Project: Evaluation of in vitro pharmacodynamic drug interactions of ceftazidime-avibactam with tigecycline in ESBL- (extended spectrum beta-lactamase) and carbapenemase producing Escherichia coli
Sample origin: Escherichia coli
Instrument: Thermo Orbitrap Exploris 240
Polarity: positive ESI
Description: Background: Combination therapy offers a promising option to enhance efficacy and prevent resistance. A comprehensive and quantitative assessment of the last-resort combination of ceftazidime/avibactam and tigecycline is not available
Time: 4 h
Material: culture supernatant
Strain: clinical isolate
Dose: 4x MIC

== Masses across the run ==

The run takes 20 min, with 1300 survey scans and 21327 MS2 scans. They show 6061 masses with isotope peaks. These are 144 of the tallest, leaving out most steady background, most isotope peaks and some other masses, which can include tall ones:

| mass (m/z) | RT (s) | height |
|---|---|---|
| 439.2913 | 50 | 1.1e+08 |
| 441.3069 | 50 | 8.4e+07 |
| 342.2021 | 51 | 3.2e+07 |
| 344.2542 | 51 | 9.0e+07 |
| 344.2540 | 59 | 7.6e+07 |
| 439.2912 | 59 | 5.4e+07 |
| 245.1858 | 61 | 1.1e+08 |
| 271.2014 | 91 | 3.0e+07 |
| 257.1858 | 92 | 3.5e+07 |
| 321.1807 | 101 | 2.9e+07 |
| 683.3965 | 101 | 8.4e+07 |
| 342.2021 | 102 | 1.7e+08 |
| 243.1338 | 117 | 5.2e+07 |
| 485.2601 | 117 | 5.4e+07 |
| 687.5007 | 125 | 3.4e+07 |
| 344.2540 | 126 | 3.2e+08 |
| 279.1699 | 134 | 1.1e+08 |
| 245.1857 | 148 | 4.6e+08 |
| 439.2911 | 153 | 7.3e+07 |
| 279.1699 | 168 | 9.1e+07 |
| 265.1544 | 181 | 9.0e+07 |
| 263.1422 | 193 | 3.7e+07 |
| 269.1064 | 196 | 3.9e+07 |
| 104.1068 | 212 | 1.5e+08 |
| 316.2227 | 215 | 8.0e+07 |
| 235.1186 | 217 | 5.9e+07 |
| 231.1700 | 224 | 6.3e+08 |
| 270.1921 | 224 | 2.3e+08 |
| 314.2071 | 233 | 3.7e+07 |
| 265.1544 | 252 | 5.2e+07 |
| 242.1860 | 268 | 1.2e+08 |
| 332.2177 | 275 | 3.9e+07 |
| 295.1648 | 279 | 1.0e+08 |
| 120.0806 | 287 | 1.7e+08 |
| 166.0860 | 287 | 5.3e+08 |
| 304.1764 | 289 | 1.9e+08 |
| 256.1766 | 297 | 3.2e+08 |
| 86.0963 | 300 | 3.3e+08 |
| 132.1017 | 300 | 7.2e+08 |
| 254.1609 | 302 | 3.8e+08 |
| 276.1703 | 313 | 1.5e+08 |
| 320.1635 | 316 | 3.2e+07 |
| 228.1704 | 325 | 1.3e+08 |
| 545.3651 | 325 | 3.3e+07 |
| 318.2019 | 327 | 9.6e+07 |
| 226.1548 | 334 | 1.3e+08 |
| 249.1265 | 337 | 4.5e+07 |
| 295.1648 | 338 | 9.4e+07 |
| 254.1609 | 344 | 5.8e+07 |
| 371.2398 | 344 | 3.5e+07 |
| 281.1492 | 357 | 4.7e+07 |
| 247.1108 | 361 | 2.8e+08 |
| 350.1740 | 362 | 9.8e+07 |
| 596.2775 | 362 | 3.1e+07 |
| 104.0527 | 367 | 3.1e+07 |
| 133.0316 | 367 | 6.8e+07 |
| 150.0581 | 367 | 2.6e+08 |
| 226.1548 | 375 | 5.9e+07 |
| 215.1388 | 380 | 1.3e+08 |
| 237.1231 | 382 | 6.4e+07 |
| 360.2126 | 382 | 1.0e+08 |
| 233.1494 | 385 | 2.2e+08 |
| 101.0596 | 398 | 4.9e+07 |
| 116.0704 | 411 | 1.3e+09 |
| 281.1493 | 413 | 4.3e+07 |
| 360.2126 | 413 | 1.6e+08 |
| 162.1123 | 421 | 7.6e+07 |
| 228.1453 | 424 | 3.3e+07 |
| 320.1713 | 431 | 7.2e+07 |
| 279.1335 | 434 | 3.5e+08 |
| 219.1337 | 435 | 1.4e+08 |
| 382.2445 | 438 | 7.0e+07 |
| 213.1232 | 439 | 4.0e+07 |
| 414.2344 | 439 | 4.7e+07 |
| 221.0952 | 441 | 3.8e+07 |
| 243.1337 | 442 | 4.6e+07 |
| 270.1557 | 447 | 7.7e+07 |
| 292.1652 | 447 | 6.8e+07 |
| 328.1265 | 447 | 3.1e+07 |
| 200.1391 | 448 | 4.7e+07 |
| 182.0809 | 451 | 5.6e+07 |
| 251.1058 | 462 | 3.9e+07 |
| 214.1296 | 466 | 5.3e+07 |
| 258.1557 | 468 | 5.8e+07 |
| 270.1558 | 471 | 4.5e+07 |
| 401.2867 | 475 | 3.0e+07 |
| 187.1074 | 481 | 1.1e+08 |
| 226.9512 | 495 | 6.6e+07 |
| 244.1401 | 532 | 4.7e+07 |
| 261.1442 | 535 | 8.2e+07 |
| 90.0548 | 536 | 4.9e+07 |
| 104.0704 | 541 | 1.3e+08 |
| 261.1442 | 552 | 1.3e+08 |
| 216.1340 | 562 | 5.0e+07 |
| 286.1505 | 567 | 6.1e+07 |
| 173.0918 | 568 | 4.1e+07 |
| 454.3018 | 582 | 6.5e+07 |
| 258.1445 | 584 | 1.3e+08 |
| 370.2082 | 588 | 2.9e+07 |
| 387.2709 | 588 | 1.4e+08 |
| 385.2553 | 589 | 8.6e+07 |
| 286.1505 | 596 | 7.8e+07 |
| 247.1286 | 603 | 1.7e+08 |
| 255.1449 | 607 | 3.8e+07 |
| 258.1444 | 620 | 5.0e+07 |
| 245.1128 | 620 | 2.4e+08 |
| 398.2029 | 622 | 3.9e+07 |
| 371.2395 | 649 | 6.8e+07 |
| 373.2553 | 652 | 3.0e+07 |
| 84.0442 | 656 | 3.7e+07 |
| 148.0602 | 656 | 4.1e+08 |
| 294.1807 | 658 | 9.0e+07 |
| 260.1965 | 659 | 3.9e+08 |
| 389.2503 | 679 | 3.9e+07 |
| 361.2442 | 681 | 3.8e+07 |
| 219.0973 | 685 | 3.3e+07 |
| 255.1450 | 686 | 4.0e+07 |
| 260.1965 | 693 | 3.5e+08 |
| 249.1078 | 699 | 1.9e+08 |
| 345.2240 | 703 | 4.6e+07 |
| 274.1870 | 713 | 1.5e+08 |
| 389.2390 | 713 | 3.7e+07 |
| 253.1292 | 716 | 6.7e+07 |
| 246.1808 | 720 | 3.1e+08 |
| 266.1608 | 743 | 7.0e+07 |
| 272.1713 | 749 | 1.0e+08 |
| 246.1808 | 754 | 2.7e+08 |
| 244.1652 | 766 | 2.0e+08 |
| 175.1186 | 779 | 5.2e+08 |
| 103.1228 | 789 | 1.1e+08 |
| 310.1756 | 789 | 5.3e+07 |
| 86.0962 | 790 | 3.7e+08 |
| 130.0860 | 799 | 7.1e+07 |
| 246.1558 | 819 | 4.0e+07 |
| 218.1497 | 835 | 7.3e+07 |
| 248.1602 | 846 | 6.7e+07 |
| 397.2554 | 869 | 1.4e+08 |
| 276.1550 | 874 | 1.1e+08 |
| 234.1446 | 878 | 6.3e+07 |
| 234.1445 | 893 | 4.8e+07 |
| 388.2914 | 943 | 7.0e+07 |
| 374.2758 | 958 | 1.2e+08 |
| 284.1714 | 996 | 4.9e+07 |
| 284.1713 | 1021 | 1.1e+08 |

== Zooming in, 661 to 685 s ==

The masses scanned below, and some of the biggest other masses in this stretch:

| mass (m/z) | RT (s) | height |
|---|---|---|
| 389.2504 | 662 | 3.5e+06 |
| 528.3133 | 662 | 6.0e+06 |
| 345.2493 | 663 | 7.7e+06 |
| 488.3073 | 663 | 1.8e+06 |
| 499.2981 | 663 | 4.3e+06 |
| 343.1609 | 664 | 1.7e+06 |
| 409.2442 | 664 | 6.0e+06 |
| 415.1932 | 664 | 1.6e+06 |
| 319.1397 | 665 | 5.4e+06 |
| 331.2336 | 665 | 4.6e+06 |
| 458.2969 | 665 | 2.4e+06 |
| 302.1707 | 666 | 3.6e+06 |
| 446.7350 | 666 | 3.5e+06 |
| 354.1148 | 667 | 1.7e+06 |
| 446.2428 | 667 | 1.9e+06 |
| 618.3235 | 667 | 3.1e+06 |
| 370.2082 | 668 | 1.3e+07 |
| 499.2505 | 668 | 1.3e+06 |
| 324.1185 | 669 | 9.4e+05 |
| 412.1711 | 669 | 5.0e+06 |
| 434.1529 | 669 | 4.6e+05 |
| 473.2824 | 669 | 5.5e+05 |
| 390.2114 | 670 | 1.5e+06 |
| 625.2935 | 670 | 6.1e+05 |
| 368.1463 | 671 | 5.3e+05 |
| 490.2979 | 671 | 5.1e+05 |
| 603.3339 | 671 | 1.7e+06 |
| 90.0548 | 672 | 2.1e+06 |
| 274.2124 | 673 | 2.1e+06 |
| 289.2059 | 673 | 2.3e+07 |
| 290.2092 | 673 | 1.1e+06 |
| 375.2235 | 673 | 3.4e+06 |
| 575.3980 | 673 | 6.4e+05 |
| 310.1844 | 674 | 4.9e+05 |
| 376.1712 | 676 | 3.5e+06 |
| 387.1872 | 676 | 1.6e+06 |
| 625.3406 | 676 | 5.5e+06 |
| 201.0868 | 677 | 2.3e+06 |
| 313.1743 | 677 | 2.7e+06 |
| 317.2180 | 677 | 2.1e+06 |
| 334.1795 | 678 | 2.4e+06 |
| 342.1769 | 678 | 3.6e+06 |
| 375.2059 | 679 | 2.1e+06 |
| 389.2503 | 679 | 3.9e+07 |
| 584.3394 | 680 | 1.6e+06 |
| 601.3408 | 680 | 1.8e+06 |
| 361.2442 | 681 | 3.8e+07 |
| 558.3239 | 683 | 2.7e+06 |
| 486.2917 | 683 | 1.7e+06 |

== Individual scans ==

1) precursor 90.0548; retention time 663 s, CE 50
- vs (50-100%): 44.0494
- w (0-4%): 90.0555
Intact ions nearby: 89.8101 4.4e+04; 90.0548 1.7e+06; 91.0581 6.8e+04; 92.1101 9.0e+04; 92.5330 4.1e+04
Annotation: Likely formula C3H7NO2 ([M+H]+, ion C3H8NO2+). This scan alone may not settle the call. Confidence 0.78.
Peaks: 44.0494 C2H6N+ (loss of CH2O2); 90.0555 C3H8NO2+ precursor

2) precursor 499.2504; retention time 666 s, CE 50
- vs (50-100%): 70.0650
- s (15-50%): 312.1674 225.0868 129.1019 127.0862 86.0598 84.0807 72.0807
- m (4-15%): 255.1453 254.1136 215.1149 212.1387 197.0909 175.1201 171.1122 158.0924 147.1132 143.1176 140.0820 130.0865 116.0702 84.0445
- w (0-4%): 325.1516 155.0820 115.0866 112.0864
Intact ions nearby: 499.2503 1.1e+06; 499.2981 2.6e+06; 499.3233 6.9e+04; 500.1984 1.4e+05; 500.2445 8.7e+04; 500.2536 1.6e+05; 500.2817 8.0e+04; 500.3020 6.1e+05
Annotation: Likely formula C21H34N6O8 ([M+H]+, ion C21H35N6O8+). This scan alone may not settle the call. Confidence 0.78. The spectrum may be mixed.
Peaks: 70.0650 C4H8N+; 72.0807 C4H10N+; 84.0445 C4H6NO+; 84.0807 C5H10N+; 86.0598 C4H8NO+; 116.0702 C5H10NO2+; 127.0862 C6H11N2O+; 129.1019 C6H13N2O+; 130.0865 C6H12NO2+; 140.0820 C6H10N3O+; 143.1176 C7H15N2O+; 147.1132 C6H15N2O2+; 158.0924 C6H12N3O2+; 171.1122 C8H15N2O2+; 197.0909 C7H11N5O2+•; 212.1387 C10H18N3O2+; 225.0868 C10H13N2O4+; 254.1136 C11H16N3O4+; 255.1453 C11H19N4O3+; 312.1674 C15H24N2O5+•

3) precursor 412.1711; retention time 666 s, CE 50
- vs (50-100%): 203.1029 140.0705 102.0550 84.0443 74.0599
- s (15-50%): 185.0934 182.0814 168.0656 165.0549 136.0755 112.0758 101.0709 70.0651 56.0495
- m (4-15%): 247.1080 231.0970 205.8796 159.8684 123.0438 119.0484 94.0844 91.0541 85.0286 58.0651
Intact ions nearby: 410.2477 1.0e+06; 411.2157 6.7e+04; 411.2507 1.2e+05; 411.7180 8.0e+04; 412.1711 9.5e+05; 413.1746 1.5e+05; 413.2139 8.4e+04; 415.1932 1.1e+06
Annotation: [M+H]+ of C18H25N3O8; a weak lead is Thr-Glu-Tyr, CC(O)C(N)C(=O)NC(CCC(=O)O)C(=O)NC(Cc1ccc(O)cc1)C(=O)O or something close to it. Confidence 0.52.
Candidates for C18H25N3O8 [M+H]+, with the chance of each: 0.40 Thr-Glu-Tyr, CC(O)C(N)C(=O)NC(CCC(=O)O)C(=O)NC(Cc1ccc(O)cc1)C(=O)O; 0.04 Glu-Thr-Tyr, CC(O)C(NC(=O)C(N)CCC(=O)O)C(=O)NC(Cc1ccc(O)cc1)C(=O)O; 0.56 not listed
Peaks: 56.0495 C3H6N+; 58.0651 C3H8N+; 70.0651 C4H8N+; 74.0599 C3H8NO+; 84.0443 C4H6NO+; 85.0286 C4H5O2+; 91.0541 C7H7+; 101.0709 C4H9N2O+; 102.0550 C4H8NO2+; 112.0758 C6H10NO+; 119.0484 C8H7O+; 123.0438 C7H7O2+; 136.0755 C8H10NO+; 140.0705 C7H10NO2+; 165.0549 C9H9O3+; 168.0656 C8H10NO3+; 182.0814 C9H12NO3+; 203.1029 C8H15N2O4+; 231.0970 C9H15N2O5+; 247.1080 C13H15N2O3+

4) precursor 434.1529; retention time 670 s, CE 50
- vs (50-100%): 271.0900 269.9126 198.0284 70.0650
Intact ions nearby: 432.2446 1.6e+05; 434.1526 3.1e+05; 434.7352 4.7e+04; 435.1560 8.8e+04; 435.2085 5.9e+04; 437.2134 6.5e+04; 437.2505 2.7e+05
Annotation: Appears at about the same time as scan 3, and the two masses fit one molecule, C18H25N3O8, as [M+H]+ there and [M+Na]+ here. So this ion is probably C18H25N3NaO8+.
Peaks: 70.0650 C4H8N+; 198.0284 C10H7NaO3+•; 271.0900 C9H16N2NaO6+

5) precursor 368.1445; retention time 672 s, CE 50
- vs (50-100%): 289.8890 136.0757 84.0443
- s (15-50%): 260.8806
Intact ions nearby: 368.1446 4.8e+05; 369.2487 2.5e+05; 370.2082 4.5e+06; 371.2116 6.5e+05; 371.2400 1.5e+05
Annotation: Tentative composition C16H22N3O7+. Confidence 0.56.
Peaks: 84.0443 C4H6NO+; 136.0757 C8H10NO+

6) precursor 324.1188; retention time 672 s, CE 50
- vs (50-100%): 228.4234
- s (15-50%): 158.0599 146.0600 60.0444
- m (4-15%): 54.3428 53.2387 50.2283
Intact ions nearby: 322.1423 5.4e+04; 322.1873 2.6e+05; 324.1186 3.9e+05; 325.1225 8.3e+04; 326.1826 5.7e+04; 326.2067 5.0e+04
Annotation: Likely formula C14H17N3O6 ([M+H]+, ion C14H18N3O6+). Much of the strong signal is not assigned to this ion.

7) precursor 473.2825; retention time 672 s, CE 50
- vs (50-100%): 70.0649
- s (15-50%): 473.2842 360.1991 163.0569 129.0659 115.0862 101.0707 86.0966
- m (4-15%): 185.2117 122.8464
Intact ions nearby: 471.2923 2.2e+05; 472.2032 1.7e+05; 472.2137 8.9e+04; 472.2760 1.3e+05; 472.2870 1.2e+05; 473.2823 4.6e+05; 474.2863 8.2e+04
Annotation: Likely formula C19H36N8O6 ([M+H]+, ion C19H37N8O6+). Confidence 0.74.
Peaks: 70.0649 C4H8N+; 86.0966 C5H12N+; 101.0707 C4H9N2O+; 115.0862 C5H11N2O+; 129.0659 C5H9N2O2+; 360.1991 C13H26N7O5+; 473.2842 C19H37N8O6+ precursor

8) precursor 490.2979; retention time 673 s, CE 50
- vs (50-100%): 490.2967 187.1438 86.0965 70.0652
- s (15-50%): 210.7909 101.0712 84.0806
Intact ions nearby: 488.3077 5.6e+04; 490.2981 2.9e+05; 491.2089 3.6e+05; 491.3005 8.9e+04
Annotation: Tentative composition C20H40N7O7+. Another ion of the same compound would help confirm this. Confidence 0.75.
Peaks: 70.0652 C4H8N+; 84.0806 C5H10N+; 86.0965 C5H12N+; 101.0712 C4H9N2O+; 187.1438 C9H19N2O2+; 490.2967 C20H40N7O7+ precursor

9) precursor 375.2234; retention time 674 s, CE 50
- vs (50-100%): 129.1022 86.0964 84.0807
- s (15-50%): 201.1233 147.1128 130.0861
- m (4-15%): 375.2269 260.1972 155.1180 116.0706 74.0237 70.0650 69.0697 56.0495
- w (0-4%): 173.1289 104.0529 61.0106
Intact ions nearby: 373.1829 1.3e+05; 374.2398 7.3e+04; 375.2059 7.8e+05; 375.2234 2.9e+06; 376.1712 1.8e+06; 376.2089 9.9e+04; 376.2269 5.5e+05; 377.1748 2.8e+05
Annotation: Likely formula C16H30N4O6 ([M+H]+, ion C16H31N4O6+). Confidence 0.99.
Candidates for C16H30N4O6 [M+H]+, with the chance of each: 0.10 aspartylleucyllysine, CC(C)CC(NC(=O)C(N)CC(=O)O)C(=O)NC(CCCCN)C(=O)O; 0.09 aspartylisoleucyllysine, CCC(C)C(NC(=O)C(N)CC(=O)O)C(=O)NC(CCCCN)C(=O)O; 0.81 not listed
Peaks: 56.0495 C3H6N+; 69.0697 C5H9+; 70.0650 C4H8N+; 74.0237 C2H4NO2+; 84.0807 C5H10N+; 86.0964 C5H12N+; 116.0706 C5H10NO2+; 129.1022 C6H13N2O+; 130.0861 C6H12NO2+; 147.1128 C6H15N2O2+; 155.1180 C8H15N2O+; 201.1233 C9H17N2O3+; 260.1972 C12H26N3O3+; 375.2269 C16H31N4O6+ precursor

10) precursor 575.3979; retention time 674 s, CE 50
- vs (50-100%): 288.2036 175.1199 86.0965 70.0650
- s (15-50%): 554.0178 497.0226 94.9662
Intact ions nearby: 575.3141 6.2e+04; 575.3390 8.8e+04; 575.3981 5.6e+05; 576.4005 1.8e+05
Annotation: Tentative composition C24H51N10O6+. Confidence 0.54.
Peaks: 70.0650 C4H8N+; 86.0965 C5H12N+; 288.2036 C12H26N5O3+

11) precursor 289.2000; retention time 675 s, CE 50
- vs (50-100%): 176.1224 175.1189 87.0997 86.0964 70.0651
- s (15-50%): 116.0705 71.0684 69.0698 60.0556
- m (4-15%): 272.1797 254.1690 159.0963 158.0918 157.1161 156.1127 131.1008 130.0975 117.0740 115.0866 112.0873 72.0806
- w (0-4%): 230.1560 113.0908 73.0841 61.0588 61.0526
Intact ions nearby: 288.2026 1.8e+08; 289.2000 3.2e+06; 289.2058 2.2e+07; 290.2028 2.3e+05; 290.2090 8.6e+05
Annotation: Fragments with one fitting formula: 156.1127 C7H14N3O+, 130.0975 C5H12N3O+, 115.0866 C5H11N2O+, 112.0873 C5H10N3+, 86.0964 C5H12N+, 72.0806 C4H10N+, 70.0651 C4H8N+, 69.0698 C5H9+. The spectrum may be mixed.

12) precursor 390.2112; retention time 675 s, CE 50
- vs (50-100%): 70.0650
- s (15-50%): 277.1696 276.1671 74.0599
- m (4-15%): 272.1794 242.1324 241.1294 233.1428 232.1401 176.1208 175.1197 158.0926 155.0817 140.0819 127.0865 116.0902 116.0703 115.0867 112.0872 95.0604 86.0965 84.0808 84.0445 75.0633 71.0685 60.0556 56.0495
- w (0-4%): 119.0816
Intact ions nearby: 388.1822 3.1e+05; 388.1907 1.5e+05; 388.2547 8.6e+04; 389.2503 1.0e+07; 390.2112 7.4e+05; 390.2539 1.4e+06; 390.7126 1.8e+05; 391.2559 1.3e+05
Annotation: Fragments with one fitting formula: 158.0926 C6H12N3O2+, 155.0817 C7H11N2O2+, 127.0865 C6H11N2O+, 115.0867 C5H11N2O+, 112.0872 C5H10N3+, 95.0604 C5H7N2+, 86.0965 C5H12N+, 74.0599 C3H8NO+, 70.0650 C4H8N+, 56.0495 C3H6N+. The spectrum may be mixed.

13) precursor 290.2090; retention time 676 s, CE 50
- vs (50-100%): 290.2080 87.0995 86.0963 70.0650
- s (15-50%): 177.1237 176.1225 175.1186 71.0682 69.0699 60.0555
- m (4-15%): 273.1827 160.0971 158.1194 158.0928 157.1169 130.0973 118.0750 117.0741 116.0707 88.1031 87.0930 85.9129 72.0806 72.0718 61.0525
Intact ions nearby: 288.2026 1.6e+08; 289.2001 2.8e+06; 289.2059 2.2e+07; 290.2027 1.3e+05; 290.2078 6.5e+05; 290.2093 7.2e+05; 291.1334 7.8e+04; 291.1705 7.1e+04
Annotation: Fragments with one fitting formula: 160.0971 C7H14NO3+, 130.0973 C5H12N3O+, 116.0707 C5H10NO2+, 86.0963 C5H12N+, 72.0806 C4H10N+, 70.0650 C4H8N+, 69.0699 C5H9+. The spectrum may be mixed.

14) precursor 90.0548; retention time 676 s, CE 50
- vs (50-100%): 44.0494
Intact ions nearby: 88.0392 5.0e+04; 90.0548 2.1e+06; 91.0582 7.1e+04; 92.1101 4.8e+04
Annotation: Likely formula C3H7NO2 ([M+H]+, ion C3H8NO2+). Confidence 0.99. Class: Carboxylic acids and derivatives.
Candidates for C3H7NO2 [M+H]+, with the chance of each: 0.26 Alanine, CC(N)C(=O)O; 0.13 Sarcosine, CNCC(=O)O; 0.61 not listed
Peaks: 44.0494 C2H6N+ (loss of CH2O2)

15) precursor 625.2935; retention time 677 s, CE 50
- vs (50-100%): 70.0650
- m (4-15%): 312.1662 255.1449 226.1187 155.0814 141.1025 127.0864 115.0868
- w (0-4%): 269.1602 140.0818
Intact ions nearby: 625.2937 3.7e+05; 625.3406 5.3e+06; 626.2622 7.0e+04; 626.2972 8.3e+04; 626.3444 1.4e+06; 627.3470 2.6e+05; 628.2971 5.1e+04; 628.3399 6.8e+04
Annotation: Tentative composition C26H41N8O10+. Another ion of the same compound would help confirm this. Confidence 0.73. The spectrum may be mixed.
Peaks: 70.0650 C4H8N+; 115.0868 C5H11N2O+; 127.0864 C6H11N2O+; 141.1025 C7H13N2O+; 155.0814 C7H11N2O2+; 226.1187 C10H16N3O3+; 255.1449 C11H19N4O3+; 312.1662 C13H22N5O4+

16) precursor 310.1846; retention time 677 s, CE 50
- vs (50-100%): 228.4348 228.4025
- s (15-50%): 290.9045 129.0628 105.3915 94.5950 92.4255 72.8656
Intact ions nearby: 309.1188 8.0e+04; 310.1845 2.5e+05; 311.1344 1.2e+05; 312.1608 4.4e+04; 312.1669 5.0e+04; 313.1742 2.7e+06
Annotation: Ion formula C12H25N5NaO3+; adduct and structure open. Another ion of the same compound would help confirm this. Much of the strong signal is not assigned to this ion.

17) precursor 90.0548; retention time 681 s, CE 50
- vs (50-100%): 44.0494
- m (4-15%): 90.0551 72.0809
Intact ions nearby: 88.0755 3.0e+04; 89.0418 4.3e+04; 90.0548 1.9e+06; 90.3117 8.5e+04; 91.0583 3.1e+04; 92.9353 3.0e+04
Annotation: Likely formula C3H7NO2 ([M+H]+, ion C3H8NO2+). Confidence 0.99. Class: Carboxylic acids and derivatives.
Candidates for C3H7NO2 [M+H]+, with the chance of each: 0.26 Alanine, CC(N)C(=O)O; 0.13 Sarcosine, CNCC(=O)O; 0.61 not listed
Peaks: 44.0494 C2H6N+ (loss of CH2O2); 90.0551 C3H8NO2+ precursor

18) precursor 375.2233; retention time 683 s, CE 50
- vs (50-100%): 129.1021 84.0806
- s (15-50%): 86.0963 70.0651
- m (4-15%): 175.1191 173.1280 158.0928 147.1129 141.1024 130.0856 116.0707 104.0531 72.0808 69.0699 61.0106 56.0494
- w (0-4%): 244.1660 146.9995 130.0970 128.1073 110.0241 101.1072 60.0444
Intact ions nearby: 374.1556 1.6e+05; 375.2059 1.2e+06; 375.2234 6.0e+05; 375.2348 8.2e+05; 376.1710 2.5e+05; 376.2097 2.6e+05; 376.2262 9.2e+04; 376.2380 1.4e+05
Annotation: Likely formula C16H30N4O6 ([M+H]+, ion C16H31N4O6+). Confidence 0.95. The spectrum may be mixed.
Candidates for C16H30N4O6 [M+H]+, with the chance of each: 0.24 isoleucylaspartyllysine, CCC(C)C(N)C(=O)NC(CC(=O)O)C(=O)NC(CCCCN)C(=O)O; 0.07 leucylaspartyllysine, CC(C)CC(N)C(=O)NC(CC(=O)O)C(=O)NC(CCCCN)C(=O)O; 0.69 not listed
Peaks: 56.0494 C3H6N+; 69.0699 C5H9+; 70.0651 C4H8N+; 72.0808 C4H10N+; 84.0806 C5H10N+; 86.0963 C5H12N+; 116.0707 C5H10NO2+; 129.1021 C6H13N2O+; 130.0856 C6H12NO2+; 141.1024 C7H13N2O+; 147.1129 C6H15N2O2+; 158.0928 C6H12N3O2+; 173.1280 C8H17N2O2+; 175.1191 C6H15N4O2+

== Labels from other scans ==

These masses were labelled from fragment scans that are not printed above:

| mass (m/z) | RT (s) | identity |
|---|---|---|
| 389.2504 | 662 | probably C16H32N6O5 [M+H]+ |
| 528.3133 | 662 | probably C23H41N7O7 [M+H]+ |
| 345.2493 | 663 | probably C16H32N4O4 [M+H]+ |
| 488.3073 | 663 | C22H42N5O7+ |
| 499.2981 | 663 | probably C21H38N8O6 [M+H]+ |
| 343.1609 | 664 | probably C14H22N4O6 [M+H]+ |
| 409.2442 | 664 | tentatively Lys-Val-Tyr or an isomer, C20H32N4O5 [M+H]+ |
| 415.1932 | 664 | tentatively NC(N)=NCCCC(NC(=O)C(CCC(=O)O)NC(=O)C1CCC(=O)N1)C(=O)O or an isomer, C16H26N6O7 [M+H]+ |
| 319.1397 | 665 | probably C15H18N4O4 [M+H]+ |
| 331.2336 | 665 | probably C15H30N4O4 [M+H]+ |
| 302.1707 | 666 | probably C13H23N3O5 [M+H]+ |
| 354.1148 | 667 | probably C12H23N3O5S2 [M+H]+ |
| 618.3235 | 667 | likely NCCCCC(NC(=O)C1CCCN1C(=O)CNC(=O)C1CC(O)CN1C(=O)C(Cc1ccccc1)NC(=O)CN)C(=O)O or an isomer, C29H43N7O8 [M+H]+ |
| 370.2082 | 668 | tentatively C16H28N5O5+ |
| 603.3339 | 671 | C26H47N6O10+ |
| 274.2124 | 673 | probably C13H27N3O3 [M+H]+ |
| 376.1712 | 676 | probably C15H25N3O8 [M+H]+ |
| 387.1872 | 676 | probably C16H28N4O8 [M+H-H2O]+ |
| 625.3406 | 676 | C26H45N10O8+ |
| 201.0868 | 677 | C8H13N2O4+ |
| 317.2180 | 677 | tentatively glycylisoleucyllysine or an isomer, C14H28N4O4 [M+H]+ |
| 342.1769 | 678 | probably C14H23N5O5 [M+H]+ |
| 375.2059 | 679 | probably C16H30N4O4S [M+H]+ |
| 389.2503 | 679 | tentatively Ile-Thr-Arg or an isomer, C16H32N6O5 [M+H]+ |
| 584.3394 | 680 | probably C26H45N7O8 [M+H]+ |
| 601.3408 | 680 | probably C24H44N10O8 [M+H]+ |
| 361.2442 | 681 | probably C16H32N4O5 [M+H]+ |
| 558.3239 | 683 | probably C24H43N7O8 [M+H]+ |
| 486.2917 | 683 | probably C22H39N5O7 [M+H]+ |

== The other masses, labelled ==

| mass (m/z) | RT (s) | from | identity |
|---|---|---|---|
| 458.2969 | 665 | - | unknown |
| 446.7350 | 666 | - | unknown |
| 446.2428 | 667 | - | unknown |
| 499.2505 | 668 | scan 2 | probably C21H34N6O8 [M+H]+ (the spectrum may be mixed) |
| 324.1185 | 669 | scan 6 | probably C14H17N3O6 [M+H]+ (the spectrum may be mixed) |
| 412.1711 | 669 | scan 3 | tentatively Thr-Glu-Tyr or an isomer, C18H25N3O8 [M+H]+ |
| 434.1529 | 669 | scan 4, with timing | probably [M+Na]+ of the molecule that gives 412.1711 (tentatively Thr-Glu-Tyr or an isomer) |
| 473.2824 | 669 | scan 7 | probably C19H36N8O6 [M+H]+ |
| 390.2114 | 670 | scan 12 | unknown |
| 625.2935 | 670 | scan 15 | tentatively C26H41N8O10+ (the spectrum may be mixed) |
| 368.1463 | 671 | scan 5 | tentatively C16H22N3O7+ |
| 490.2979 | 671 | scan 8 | tentatively C20H40N7O7+ |
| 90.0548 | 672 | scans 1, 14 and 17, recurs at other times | probably C3H7NO2 [M+H]+ (perhaps background, or a peak's tail) |
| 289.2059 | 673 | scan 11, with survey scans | probably an isotope peak of 288.2026 |
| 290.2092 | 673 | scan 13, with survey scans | probably an isotope peak of 288.2026 |
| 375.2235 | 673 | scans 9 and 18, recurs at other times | probably C16H30N4O6 [M+H]+ (perhaps background, or a peak's tail) |
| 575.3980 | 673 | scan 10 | tentatively C24H51N10O6+ |
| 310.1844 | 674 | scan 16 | probably C12H25N5NaO3+ (the spectrum may be mixed) |
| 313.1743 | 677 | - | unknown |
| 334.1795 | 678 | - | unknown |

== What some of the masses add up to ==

- At 669 s, 2 masses probably come from one molecule, tentatively Thr-Glu-Tyr or an isomer (C18H25N3O8): 412.1711 [M+H]+ and 434.1529 [M+Na]+.